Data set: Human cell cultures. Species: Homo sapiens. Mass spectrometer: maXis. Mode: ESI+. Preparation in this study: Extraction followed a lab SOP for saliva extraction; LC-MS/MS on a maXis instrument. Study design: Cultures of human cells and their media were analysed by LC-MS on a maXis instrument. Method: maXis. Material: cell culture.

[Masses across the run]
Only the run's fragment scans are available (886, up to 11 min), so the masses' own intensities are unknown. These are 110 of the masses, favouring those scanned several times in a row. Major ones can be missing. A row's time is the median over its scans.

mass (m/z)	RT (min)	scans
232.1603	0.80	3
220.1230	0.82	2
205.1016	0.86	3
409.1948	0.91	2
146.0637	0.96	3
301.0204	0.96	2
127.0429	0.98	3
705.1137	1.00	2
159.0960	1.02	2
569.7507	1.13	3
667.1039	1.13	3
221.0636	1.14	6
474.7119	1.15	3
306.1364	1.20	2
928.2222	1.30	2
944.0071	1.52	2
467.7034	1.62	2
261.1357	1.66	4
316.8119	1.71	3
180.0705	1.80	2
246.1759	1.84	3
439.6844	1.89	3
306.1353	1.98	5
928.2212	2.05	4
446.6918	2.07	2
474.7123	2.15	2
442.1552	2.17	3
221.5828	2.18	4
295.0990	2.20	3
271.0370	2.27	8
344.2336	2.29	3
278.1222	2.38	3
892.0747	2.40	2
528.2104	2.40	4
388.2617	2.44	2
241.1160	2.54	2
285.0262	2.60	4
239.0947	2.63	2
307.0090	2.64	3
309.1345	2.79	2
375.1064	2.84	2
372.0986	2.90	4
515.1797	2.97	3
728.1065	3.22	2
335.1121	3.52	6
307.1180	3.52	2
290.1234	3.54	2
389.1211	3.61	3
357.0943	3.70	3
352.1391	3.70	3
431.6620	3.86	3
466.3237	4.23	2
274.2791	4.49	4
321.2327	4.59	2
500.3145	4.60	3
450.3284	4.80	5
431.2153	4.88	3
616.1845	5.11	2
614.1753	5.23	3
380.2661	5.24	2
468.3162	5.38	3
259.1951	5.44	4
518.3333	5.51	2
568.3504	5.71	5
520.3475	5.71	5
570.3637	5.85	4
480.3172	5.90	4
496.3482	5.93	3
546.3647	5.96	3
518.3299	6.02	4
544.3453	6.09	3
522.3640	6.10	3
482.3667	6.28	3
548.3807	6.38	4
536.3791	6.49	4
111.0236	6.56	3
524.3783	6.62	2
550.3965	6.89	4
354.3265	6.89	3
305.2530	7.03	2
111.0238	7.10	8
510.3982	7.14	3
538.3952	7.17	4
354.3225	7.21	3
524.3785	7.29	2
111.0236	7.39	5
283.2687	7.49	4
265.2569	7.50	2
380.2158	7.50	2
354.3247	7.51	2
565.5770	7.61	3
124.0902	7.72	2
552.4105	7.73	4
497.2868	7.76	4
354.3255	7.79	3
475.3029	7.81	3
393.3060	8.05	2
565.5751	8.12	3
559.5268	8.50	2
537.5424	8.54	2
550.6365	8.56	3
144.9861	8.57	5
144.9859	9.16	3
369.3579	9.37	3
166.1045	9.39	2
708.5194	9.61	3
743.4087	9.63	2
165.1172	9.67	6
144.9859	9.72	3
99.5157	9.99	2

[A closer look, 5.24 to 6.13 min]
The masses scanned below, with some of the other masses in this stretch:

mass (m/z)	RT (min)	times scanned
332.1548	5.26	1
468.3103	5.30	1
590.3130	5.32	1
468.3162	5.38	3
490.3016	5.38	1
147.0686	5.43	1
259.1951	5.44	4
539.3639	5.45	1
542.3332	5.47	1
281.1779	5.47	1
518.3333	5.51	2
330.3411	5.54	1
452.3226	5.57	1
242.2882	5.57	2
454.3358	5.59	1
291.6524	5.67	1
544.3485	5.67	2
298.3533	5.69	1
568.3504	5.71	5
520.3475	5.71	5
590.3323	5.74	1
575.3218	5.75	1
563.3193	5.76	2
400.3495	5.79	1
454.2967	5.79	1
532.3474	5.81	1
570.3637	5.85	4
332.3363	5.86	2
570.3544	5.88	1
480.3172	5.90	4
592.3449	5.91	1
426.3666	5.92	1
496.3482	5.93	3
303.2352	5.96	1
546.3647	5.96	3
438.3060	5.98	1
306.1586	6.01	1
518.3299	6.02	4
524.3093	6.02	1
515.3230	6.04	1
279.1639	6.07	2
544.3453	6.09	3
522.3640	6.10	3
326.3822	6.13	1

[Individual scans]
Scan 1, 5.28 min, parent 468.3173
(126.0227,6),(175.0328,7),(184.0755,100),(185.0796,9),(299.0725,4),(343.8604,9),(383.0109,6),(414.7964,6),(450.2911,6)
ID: Ion formula probably C22H47NO7P+. A better scan would help confirm this.

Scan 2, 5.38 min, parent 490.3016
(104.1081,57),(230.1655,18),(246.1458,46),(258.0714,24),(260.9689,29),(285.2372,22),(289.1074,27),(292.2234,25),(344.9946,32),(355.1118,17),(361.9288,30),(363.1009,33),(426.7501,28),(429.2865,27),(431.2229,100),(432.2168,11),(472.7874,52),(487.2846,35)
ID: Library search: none. Formula: undetermined. Neutral losses: C3H9N to 431.2229. Fragments with one fitting formula: 104.1081 C5H14NO+. Often a marker: 104.1081 (choline); isomers are possible.

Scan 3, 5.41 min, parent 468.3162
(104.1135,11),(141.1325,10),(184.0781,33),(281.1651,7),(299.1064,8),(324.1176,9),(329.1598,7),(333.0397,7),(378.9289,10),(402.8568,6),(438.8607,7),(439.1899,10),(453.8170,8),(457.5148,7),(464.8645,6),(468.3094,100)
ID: Ion formula probably C22H47NO7P+. A better scan would help confirm this.

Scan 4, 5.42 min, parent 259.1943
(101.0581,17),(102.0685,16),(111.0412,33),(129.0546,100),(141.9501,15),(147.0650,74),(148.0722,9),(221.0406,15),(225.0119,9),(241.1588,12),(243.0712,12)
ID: Ion C14H27O4+, likely [M+H]+ of C14H26O4; structure open. A better scan would help confirm this.
Assigned peaks:
  147.0650: C6H11O4+
  129.0546: C6H9O3+

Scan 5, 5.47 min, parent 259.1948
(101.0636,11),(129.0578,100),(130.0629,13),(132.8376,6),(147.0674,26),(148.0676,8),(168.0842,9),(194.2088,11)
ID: The ion is C14H27O4+. A better scan would help confirm this. Some main peaks are unassigned, so the spectrum may be mixed.

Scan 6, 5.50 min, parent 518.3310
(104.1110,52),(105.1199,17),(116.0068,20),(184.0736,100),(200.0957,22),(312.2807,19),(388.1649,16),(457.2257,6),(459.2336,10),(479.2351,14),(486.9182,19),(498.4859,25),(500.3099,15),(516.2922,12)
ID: Ion formula probably C26H49NO7P+.

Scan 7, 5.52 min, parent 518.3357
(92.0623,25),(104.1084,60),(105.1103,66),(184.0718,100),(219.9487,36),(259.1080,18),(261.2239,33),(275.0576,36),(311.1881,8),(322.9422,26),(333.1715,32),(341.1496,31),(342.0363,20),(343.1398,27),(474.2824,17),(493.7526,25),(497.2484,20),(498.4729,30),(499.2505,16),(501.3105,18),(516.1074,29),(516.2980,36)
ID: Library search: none. Formula: undetermined. Neutral losses: NH3 to 501.3105. Fragments with one fitting formula: 104.1084 C5H14NO+. Often a marker: 104.1084 (choline); isomers are possible.

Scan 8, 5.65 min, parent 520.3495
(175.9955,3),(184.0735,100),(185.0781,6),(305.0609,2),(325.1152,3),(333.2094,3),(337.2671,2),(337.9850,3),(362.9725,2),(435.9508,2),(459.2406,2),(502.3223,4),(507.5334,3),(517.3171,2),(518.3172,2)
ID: A weak lead: LPC 18:2, C26H50NO7P, [M+H]+. A better scan would help confirm this.
Assigned peaks:
  184.0735: C5H15NO4P+

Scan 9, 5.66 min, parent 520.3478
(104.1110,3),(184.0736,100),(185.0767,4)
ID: Ion C26H51NO7P+, likely [M+H]+ of C26H50NO7P; structure open.
Assigned peaks:
  184.0736: C5H15NO4P+

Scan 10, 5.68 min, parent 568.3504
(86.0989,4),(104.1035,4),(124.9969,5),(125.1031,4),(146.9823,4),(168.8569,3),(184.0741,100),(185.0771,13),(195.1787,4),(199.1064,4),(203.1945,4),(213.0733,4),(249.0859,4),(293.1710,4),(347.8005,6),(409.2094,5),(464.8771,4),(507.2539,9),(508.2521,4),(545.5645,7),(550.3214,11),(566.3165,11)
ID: A weak lead: LPC 22:6, C30H50NO7P, [M+H]+. A better scan would help confirm this.
Assigned peaks:
  184.0741: C5H15NO4P+

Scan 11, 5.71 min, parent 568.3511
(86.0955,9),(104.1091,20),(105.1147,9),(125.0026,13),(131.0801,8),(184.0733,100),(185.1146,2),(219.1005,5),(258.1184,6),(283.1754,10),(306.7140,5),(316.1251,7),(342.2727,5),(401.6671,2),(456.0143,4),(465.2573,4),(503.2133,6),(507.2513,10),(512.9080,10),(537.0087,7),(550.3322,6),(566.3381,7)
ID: A weak lead: LPC 22:6, C30H50NO7P, [M+H]+.
Assigned peaks:
  550.3322: C30H49NO6P+ (H2O lost)
  465.2573: C29H38O3P+
  219.1005: C13H15O3+
  184.0733: C5H15NO4P+
  104.1091: C5H14NO+
  86.0955: C5H12N+

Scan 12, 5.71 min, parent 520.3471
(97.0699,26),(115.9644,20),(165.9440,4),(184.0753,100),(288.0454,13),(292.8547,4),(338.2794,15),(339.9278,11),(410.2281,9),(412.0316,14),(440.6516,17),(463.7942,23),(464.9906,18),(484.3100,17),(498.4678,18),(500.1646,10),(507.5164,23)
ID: The ion is C26H51NO7P+. A better scan would help confirm this.

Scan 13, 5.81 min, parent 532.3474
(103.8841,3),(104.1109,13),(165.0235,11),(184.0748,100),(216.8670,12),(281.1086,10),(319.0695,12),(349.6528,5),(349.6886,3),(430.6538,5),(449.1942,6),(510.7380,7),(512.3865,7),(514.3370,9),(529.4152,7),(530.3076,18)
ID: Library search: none. Formula candidates: C34H46NO4+, score 0.28.

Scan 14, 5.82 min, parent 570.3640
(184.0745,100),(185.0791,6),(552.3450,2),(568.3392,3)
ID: Ion C30H53NO7P+, likely [M+H]+ of C30H52NO7P; structure open.

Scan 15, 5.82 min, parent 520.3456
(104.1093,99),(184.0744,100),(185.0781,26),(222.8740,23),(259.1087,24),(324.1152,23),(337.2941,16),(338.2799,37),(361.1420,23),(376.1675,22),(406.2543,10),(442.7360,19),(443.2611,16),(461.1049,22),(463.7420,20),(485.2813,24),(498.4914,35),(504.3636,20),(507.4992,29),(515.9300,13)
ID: A weak lead: LPC 18:2, C26H50NO7P, [M+H]+.

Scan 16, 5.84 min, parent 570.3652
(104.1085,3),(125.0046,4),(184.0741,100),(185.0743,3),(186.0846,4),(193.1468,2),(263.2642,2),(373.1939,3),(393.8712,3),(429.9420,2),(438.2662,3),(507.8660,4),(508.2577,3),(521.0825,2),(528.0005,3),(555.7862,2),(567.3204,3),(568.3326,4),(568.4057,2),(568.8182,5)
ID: Ion C30H53NO7P+, likely [M+H]+ of C30H52NO7P; structure open. A better scan would help confirm this.
Assigned peaks:
  184.0741: C5H15NO4P+

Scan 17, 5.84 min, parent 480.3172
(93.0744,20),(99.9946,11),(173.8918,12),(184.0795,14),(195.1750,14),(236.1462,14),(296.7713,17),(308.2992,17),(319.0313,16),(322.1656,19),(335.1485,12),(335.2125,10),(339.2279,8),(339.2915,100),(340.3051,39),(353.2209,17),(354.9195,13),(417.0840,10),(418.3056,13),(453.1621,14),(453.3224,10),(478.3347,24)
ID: Ion formula probably C23H47NO7P+. A better scan would help confirm this.

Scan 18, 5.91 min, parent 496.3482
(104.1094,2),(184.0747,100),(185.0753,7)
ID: The ion is C24H51NO7P+. Likely class: Glycerophospholipids.

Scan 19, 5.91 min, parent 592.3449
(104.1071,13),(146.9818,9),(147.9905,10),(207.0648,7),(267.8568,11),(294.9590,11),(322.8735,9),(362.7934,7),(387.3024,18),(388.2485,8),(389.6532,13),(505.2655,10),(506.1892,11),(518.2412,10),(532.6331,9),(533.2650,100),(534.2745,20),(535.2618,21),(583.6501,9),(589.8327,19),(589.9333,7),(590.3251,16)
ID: Elutes with scan 14, and together they fit one molecule, C30H52NO7P, as [M+H]+ there and [M+Na]+ here. Probably LPC 22:5 or its isomer PC O-22:5, C30H52NO7P, as [M+Na]+. Another ion of the same compound would help confirm this.
Assigned peaks:
  533.2650: C27H43NaO7P+ (C3H9N lost)
  505.2655: C26H43NaO6P+ (C4H9NO lost)
  146.9818: C2H5NaO4P+
  104.1071: C5H14NO+

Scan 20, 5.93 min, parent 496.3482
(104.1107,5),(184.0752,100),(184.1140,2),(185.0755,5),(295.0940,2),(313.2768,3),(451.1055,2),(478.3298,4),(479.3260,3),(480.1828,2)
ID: The ion is C24H51NO7P+.

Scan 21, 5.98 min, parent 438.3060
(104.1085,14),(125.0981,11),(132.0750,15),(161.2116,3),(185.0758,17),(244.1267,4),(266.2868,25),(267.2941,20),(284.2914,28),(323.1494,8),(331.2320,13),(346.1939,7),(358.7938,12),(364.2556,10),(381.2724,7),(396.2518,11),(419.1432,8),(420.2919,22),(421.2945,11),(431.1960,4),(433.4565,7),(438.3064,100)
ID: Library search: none. Formula: undetermined. Neutral losses: H2O to 420.2919. Fragments with one fitting formula: 125.0981 C8H13O+, 104.1085 C5H14NO+. Often a marker: 104.1085 (choline); isomers are possible.

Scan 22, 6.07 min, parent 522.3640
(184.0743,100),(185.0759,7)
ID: The ion is C26H53NO7P+.
Assigned peaks:
  184.0743: C5H15NO4P+

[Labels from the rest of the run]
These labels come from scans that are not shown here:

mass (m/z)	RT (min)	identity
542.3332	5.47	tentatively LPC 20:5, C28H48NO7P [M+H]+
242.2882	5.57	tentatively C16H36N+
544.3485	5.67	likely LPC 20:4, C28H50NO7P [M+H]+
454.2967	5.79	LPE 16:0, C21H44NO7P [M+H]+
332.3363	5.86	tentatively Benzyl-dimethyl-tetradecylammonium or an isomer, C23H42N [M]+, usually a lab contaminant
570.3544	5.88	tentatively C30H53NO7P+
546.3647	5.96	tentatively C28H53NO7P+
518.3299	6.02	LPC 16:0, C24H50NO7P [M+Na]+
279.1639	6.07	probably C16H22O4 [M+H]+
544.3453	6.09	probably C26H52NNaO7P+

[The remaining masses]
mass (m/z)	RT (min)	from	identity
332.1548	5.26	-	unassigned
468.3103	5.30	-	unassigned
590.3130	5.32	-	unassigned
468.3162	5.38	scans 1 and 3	tentatively C22H47NO7P+
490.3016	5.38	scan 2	unassigned
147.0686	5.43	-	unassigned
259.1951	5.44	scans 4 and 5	probably C14H26O4 [M+H]+
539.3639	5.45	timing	probably [2M+Na]+ of the molecule that gives 259.1951 (C14H26O4)
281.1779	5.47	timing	probably [M+Na]+ of the molecule that gives 259.1951 (C14H26O4)
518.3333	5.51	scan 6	tentatively C26H49NO7P+
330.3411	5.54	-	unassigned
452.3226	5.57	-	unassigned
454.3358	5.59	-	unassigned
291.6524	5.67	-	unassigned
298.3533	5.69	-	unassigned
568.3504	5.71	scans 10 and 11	tentatively LPC 22:6, C30H50NO7P [M+H]+
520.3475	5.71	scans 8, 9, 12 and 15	tentatively LPC 18:2, C26H50NO7P [M+H]+
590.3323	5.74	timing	probably [M+Na]+ of the molecule that gives 568.3504 (tentatively LPC 22:6)
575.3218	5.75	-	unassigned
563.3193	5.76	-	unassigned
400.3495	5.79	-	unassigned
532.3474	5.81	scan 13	unassigned
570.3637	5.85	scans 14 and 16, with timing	probably [M+H]+ of the molecule that gives 592.3449 (likely LPC 22:5 or its isomer PC O-22:5)
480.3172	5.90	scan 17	tentatively C23H47NO7P+
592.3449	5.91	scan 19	likely LPC 22:5 or its isomer PC O-22:5, C30H52NO7P [M+Na]+
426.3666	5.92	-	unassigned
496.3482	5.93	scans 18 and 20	C24H51NO7P+
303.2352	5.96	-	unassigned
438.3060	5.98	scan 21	unassigned
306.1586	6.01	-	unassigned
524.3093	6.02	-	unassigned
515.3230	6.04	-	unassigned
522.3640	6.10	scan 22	C26H53NO7P+
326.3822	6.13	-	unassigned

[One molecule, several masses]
- At 5.44 min, 3 masses probably come from one molecule, C14H26O4: 259.1951 [M+H]+, 281.1779 [M+Na]+ and 539.3639 [2M+Na]+.
- At 5.71 min, 2 masses probably come from one molecule, tentatively LPC 22:6 (C30H50NO7P): 568.3504 [M+H]+ and 590.3323 [M+Na]+.
- At 5.91 min, 2 masses probably come from one molecule, likely LPC 22:5 or its isomer PC O-22:5 (C30H52NO7P): 592.3449 [M+Na]+ and 570.3637 [M+H]+.